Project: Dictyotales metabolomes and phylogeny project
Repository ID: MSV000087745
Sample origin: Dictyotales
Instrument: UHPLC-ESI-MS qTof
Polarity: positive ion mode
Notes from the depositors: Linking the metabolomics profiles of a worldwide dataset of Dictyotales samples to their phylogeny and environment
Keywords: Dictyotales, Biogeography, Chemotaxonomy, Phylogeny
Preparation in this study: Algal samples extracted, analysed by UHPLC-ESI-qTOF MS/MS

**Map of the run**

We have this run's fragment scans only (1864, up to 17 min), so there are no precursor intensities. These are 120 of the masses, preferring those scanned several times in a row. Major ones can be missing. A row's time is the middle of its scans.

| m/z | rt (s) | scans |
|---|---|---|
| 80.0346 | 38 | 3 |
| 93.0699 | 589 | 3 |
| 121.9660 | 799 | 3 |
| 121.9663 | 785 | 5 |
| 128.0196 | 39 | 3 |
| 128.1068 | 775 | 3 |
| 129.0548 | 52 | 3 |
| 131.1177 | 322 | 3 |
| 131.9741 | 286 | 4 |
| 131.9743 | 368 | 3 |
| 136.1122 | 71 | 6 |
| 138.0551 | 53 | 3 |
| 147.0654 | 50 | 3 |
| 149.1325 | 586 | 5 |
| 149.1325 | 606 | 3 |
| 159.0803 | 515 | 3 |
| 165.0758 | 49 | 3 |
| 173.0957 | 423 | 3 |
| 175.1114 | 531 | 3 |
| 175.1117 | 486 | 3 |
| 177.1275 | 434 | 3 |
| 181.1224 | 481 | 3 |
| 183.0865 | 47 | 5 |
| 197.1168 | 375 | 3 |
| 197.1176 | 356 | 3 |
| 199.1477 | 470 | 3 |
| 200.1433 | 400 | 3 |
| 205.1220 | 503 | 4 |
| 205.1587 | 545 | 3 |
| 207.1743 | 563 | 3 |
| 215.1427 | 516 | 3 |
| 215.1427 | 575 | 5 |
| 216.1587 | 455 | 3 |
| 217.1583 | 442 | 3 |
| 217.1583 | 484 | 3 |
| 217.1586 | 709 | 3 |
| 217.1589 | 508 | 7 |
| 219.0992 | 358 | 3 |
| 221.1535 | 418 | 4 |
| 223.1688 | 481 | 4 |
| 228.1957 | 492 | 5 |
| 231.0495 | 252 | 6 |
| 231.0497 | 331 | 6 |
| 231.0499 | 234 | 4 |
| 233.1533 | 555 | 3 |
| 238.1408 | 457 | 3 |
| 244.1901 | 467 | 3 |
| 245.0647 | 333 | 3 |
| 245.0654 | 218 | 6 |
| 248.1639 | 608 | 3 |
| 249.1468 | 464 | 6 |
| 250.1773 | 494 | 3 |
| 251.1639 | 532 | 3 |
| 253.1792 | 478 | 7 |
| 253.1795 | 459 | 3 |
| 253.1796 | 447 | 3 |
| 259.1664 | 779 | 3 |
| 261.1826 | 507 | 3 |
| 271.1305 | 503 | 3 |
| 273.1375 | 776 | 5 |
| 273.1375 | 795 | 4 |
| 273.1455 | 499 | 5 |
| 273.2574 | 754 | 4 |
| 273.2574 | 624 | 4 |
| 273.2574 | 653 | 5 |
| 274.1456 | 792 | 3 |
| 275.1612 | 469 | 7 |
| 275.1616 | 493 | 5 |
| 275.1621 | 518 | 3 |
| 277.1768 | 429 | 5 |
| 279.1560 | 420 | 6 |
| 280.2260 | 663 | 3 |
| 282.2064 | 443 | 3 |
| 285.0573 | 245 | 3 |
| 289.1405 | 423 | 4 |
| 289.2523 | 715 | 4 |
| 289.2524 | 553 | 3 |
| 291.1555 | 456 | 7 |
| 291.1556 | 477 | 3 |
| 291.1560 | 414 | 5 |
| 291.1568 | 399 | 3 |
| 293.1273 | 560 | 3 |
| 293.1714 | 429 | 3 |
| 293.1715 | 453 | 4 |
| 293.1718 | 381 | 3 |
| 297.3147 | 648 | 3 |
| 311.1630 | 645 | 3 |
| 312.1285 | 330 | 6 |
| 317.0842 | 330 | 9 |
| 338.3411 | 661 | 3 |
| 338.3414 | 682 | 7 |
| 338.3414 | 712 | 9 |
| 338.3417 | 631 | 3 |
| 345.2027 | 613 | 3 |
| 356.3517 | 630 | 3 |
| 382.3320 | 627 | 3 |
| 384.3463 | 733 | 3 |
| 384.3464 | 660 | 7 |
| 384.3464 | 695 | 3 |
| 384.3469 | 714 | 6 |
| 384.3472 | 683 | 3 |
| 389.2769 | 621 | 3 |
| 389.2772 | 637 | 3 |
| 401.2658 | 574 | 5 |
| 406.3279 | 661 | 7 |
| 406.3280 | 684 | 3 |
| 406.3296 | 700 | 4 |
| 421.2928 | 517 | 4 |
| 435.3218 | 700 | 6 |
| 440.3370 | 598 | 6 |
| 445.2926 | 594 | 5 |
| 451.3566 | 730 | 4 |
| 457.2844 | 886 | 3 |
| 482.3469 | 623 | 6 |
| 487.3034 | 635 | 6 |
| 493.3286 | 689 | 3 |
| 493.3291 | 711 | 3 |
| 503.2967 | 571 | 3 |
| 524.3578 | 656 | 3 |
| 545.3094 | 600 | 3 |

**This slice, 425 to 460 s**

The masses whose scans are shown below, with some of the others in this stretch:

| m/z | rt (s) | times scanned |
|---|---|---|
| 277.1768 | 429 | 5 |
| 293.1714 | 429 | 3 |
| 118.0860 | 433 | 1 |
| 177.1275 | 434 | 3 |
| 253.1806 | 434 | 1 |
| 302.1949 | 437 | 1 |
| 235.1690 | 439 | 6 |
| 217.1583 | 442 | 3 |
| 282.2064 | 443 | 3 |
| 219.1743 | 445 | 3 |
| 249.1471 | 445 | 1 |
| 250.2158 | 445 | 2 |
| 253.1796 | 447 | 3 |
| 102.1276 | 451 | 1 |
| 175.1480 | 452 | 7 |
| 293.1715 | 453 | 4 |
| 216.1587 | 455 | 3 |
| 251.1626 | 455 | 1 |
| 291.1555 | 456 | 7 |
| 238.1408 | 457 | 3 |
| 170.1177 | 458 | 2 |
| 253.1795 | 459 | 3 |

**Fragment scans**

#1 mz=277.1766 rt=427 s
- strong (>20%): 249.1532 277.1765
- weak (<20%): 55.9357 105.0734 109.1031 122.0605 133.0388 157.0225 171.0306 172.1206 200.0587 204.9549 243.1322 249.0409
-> No confident match or formula.

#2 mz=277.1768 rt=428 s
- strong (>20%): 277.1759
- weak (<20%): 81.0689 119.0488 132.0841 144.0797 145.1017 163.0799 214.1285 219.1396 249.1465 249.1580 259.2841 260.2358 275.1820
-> Neutral losses: C2H4 to 249.1465.

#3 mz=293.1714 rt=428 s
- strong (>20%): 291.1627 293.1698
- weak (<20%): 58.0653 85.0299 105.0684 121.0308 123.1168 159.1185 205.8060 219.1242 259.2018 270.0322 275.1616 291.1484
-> Neutral losses: H2O to 275.1616. Fragments with one fitting formula: 123.1168 C9H15+, 58.0653 C3H8N+.

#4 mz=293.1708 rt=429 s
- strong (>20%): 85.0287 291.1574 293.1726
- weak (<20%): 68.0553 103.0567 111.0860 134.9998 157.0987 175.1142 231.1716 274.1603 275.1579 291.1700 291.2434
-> Fragments with one fitting formula: 85.0287 C4H5O2+.

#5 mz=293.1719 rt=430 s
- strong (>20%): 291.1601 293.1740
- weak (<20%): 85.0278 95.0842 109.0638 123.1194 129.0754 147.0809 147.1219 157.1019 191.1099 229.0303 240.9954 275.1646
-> Fragments with one fitting formula: 85.0278 C4H5O2+.

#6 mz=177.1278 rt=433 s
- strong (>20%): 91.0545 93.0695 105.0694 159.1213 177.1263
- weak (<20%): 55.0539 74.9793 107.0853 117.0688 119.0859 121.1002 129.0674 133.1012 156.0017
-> Fragments with one fitting formula: 133.1012 C10H13+, 119.0859 C9H11+, 107.0853 C8H11+, 105.0694 C8H9+, 93.0695 C7H9+, 91.0545 C7H7+, 55.0539 C4H7+. Often a marker: 91.0545 (benzyl or tropylium); isomers are possible.

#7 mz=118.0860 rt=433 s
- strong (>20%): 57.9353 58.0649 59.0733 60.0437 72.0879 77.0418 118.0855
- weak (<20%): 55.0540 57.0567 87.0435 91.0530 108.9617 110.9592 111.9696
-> The ion is C5H12NO2+.

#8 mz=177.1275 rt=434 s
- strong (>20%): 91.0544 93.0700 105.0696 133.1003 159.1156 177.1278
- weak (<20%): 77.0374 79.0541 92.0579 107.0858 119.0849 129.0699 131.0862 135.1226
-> The ion is C12H17O+. Possibly formed in the source.
Peak assignments:
m/z 79.0541 C6H7+ (loss of C6H10O)
m/z 91.0544 C7H7+ (loss of C5H10O)
m/z 93.0700 C7H9+ (loss of C5H8O)
m/z 105.0696 C8H9+ (loss of C4H8O)
m/z 107.0858 C8H11+ (loss of C4H6O)
m/z 119.0849 C9H11+ (loss of C3H6O)
m/z 129.0699 C10H9+
m/z 131.0862 C10H11+ (loss of C2H6O)
m/z 133.1003 C10H13+ (loss of C2H4O)
m/z 177.1278 precursor

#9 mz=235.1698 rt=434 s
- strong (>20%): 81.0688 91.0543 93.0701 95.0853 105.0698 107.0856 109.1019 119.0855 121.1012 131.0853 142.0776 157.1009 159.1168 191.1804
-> The ion is C15H23O2+.
Peak assignments:
m/z 81.0688 C6H9+ (loss of C9H14O2)
m/z 91.0543 C7H7+ (loss of C8H16O2)
m/z 93.0701 C7H9+ (loss of C8H14O2)
m/z 95.0853 C7H11+ (loss of C8H12O2)
m/z 105.0698 C8H9+ (loss of C7H14O2)
m/z 107.0856 C8H11+ (loss of C7H12O2)
m/z 109.1019 C8H13+ (loss of C7H10O2)
m/z 119.0855 C9H11+ (loss of C6H12O2)
m/z 121.1012 C9H13+ (loss of C6H10O2)
m/z 131.0853 C10H11+ (loss of C5H12O2)
m/z 157.1009 C12H13+
m/z 159.1168 C12H15+ (loss of C3H8O2)

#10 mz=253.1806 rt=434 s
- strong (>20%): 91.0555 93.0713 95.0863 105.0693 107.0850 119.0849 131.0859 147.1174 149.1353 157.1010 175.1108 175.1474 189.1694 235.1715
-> Neutral losses: H2O to 235.1715. Fragments with one fitting formula: 119.0849 C9H11+, 107.0850 C8H11+, 105.0693 C8H9+.

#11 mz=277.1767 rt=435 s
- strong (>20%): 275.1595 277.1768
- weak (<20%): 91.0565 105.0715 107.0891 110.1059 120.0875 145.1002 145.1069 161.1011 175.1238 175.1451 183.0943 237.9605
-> Not annotated.

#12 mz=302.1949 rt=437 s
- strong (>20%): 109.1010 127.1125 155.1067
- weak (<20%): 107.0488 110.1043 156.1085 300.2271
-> Candidate ion formulas, none certain: C15H28NO5+, score 0.52. Top candidate: [M+H]+ of C15H27NO5. If C15H28NO5+: assigned ions: 155.1067 C9H15O2+, 127.1125 C8H15O+, 109.1010 C8H13+, 107.0488 C7H7O+.

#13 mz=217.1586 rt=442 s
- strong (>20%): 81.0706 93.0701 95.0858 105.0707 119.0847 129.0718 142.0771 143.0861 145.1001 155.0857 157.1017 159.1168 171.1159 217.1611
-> The ion is C15H21O+. Class: Prenol lipids.
Peak assignments:
m/z 81.0706 C6H9+ (loss of C9H12O)
m/z 93.0701 C7H9+ (loss of C8H12O)
m/z 95.0858 C7H11+ (loss of C8H10O)
m/z 105.0707 C8H9+ (loss of C7H12O)
m/z 119.0847 C9H11+ (loss of C6H10O)
m/z 142.0771 C11H10+•
m/z 143.0861 C11H11+ (loss of C4H10O)
m/z 145.1001 C11H13+ (loss of C4H8O)
m/z 155.0857 C12H11+
m/z 157.1017 C12H13+ (loss of C3H8O)
m/z 159.1168 C12H15+ (loss of C3H6O)
m/z 171.1159 C13H15+ (loss of C2H6O)

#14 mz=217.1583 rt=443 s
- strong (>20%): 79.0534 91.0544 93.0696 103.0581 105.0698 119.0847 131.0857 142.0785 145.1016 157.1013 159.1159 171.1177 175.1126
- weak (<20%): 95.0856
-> The ion is C15H21O+. Class: Prenol lipids.
Peak assignments:
m/z 79.0534 C6H7+ (loss of C9H14O)
m/z 91.0544 C7H7+ (loss of C8H14O)
m/z 93.0696 C7H9+ (loss of C8H12O)
m/z 95.0856 C7H11+ (loss of C8H10O)
m/z 105.0698 C8H9+ (loss of C7H12O)
m/z 119.0847 C9H11+ (loss of C6H10O)
m/z 131.0857 C10H11+ (loss of C5H10O)
m/z 142.0785 C11H10+•
m/z 145.1016 C11H13+ (loss of C4H8O)
m/z 157.1013 C12H13+ (loss of C3H8O)
m/z 159.1159 C12H15+ (loss of C3H6O)

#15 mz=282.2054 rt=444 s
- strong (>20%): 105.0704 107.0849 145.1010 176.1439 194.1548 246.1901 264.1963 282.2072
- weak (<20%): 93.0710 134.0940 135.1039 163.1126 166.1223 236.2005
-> Tentative composition C16H28NO3+. This spectrum alone may not be enough to confirm it.
Peak assignments:
m/z 105.0704 C8H9+ (loss of C8H19NO3)
m/z 107.0849 C8H11+ (loss of C8H17NO3)
m/z 135.1039 C9H13N+•
m/z 145.1010 C11H13+
m/z 166.1223 C10H16NO+ (loss of C6H12O2)
m/z 176.1439 C12H18N+ (loss of C4H10O3)
m/z 236.2005 C15H26NO+ (loss of CH2O2)
m/z 264.1963 C16H26NO2+ (loss of H2O)
m/z 282.2072 precursor
Candidates for C16H27NO3 [M+H]+, with the chance of each:
CC=CCCCCC(=O)C(C)C(=O)N1CCCC1CO: 0.22
something else: 0.78

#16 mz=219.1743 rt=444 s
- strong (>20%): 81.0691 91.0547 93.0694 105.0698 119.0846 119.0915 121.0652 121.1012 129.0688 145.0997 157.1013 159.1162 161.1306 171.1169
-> The ion is C15H23O+.
Peak assignments:
m/z 81.0691 C6H9+ (loss of C9H14O)
m/z 91.0547 C7H7+ (loss of C8H16O)
m/z 93.0694 C7H9+ (loss of C8H14O)
m/z 105.0698 C8H9+ (loss of C7H14O)
m/z 119.0846 C9H11+ (loss of C6H12O)
m/z 121.0652 C8H9O+ (loss of C7H14)
m/z 121.1012 C9H13+ (loss of C6H10O)
m/z 157.1013 C12H13+
m/z 159.1162 C12H15+ (loss of C3H8O)
m/z 171.1169 C13H15+

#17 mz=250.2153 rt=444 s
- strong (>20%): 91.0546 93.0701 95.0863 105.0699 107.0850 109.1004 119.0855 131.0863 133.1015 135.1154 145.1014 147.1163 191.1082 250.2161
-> Tentative composition C16H28NO+.
Peak assignments:
m/z 91.0546 C7H7+ (loss of C9H21NO)
m/z 93.0701 C7H9+ (loss of C9H19NO)
m/z 95.0863 C7H11+ (loss of C9H17NO)
m/z 105.0699 C8H9+ (loss of C8H19NO)
m/z 107.0850 C8H11+ (loss of C8H17NO)
m/z 109.1004 C8H13+ (loss of C8H15NO)
m/z 119.0855 C9H11+ (loss of C7H17NO)
m/z 131.0863 C10H11+
m/z 133.1015 C10H13+ (loss of C6H15NO)
m/z 147.1163 C11H15+ (loss of C5H13NO)
m/z 250.2161 precursor

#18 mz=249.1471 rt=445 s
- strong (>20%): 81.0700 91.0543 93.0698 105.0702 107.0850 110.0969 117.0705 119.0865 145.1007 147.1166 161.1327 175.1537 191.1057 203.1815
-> The ion is C15H21O3+.
Peak assignments:
m/z 81.0700 C6H9+ (loss of C9H12O3)
m/z 91.0543 C7H7+ (loss of C8H14O3)
m/z 93.0698 C7H9+ (loss of C8H12O3)
m/z 105.0702 C8H9+ (loss of C7H12O3)
m/z 107.0850 C8H11+ (loss of C7H10O3)
m/z 117.0705 C9H9+ (loss of C6H12O3)
m/z 145.1007 C11H13+ (loss of C4H8O3)
m/z 147.1166 C11H15+ (loss of C4H6O3)
m/z 161.1327 C12H17+ (loss of C3H4O3)
m/z 191.1057 C12H15O2+ (loss of C3H6O)

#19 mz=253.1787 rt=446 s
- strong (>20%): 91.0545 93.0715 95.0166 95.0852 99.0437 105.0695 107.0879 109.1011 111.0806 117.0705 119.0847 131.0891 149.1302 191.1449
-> The ion is C15H25O3+.

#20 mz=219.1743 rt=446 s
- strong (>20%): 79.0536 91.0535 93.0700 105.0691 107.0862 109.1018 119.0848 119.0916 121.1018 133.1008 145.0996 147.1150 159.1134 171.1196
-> The ion is C15H23O+.
Peak assignments:
m/z 79.0536 C6H7+ (loss of C9H16O)
m/z 91.0535 C7H7+ (loss of C8H16O)
m/z 93.0700 C7H9+ (loss of C8H14O)
m/z 105.0691 C8H9+ (loss of C7H14O)
m/z 107.0862 C8H11+ (loss of C7H12O)
m/z 109.1018 C8H13+ (loss of C7H10O)
m/z 119.0848 C9H11+ (loss of C6H12O)
m/z 121.1018 C9H13+ (loss of C6H10O)
m/z 133.1008 C10H13+ (loss of C5H10O)

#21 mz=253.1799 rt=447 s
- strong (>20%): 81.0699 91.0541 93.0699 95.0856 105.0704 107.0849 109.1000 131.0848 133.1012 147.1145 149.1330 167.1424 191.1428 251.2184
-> The ion is C15H25O3+.
Peak assignments:
m/z 81.0699 C6H9+ (loss of C9H16O3)
m/z 91.0541 C7H7+ (loss of C8H18O3)
m/z 93.0699 C7H9+ (loss of C8H16O3)
m/z 95.0856 C7H11+ (loss of C8H14O3)
m/z 105.0704 C8H9+ (loss of C7H16O3)
m/z 107.0849 C8H11+ (loss of C7H14O3)
m/z 131.0848 C10H11+
m/z 133.1012 C10H13+ (loss of C5H12O3)
m/z 149.1330 C11H17+ (loss of C4H8O3)
m/z 167.1424 C11H19O+ (loss of C4H6O2)
m/z 191.1428 C13H19O+ (loss of C2H6O2)
Candidates for C15H24O3 [M+H]+, with the chance of each:
ilicic acid, C=C(C(=O)O)C1CCC2(C)CCCC(C)(O)C2C1: 0.14
something else: 0.86

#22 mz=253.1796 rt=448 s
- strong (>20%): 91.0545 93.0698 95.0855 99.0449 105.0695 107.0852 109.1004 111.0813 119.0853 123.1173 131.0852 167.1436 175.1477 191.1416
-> The ion is C15H25O3+.
Peak assignments:
m/z 91.0545 C7H7+ (loss of C8H18O3)
m/z 93.0698 C7H9+ (loss of C8H16O3)
m/z 95.0855 C7H11+ (loss of C8H14O3)
m/z 99.0449 C5H7O2+ (loss of C10H18O)
m/z 105.0695 C8H9+ (loss of C7H16O3)
m/z 107.0852 C8H11+ (loss of C7H14O3)
m/z 109.1004 C8H13+ (loss of C7H12O3)
m/z 119.0853 C9H11+ (loss of C6H14O3)
m/z 123.1173 C9H15+ (loss of C6H10O3)
m/z 131.0852 C10H11+
m/z 167.1436 C11H19O+ (loss of C4H6O2)
m/z 175.1477 C13H19+ (loss of C2H6O3)

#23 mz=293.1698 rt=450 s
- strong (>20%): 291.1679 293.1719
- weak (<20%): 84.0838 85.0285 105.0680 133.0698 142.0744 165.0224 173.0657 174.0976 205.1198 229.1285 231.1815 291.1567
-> Fragments with one fitting formula: 85.0285 C4H5O2+.

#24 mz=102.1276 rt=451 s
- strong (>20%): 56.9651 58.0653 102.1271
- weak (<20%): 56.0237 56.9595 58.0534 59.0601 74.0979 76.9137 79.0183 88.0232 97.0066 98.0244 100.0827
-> Ion C6H16N+, likely [M+H]+ of C6H15N; structure open.

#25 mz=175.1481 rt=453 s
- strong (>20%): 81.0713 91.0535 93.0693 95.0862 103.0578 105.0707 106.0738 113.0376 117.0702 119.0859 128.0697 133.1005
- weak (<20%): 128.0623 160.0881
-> Neutral losses: C3H6 to 133.1005, C4H8 to 119.0859. Fragments with one fitting formula: 119.0859 C9H11+, 117.0702 C9H9+, 93.0693 C7H9+.

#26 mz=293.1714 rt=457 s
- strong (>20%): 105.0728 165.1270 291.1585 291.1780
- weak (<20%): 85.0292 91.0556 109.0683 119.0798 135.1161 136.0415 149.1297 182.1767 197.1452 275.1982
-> Fragments with one fitting formula: 165.1270 C11H17O+, 135.1161 C10H15+.

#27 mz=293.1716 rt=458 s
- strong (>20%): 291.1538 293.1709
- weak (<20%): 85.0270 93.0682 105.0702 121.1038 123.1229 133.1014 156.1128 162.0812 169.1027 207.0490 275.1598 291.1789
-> Fragments with one fitting formula: 156.1128 C7H14N3O+.

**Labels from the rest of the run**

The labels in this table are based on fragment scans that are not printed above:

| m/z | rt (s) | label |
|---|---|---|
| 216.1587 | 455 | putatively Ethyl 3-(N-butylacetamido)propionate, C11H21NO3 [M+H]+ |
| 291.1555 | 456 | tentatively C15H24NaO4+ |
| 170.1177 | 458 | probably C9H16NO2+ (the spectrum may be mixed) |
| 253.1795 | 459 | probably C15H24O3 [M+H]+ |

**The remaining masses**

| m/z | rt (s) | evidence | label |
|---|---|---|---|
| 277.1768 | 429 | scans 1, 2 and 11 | no label |
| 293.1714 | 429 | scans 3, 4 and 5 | no label |
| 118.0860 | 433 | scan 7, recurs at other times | probably C5H12NO2+ (perhaps background, or a peak's tail) |
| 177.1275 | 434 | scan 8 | probably C12H17O+ |
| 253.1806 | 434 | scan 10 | no label |
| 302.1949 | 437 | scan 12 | no label |
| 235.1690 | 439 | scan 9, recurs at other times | C15H23O2+ (perhaps background, or a peak's tail) |
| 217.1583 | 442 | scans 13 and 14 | C15H21O+ |
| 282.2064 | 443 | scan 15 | tentatively C16H28NO3+ |
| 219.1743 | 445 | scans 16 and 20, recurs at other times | C15H23O+ (perhaps background, or a peak's tail) |
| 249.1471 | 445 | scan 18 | C15H21O3+ |
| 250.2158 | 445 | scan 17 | tentatively C16H28NO+ |
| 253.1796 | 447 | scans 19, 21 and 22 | probably C15H25O3+ |
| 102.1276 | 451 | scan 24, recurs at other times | probably C6H15N [M+H]+ (perhaps background, or a peak's tail) |
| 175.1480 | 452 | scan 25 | no label |
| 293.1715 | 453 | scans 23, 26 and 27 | no label |
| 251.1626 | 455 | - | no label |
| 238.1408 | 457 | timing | probably [M+Na]+ of the molecule that gives 216.1587 (putatively Ethyl 3-(N-butylacetamido)propionate) |

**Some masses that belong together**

- At 455 s, 2 masses probably come from one molecule, putatively Ethyl 3-(N-butylacetamido)propionate (C11H21NO3): 216.1587 [M+H]+ and 238.1408 [M+Na]+.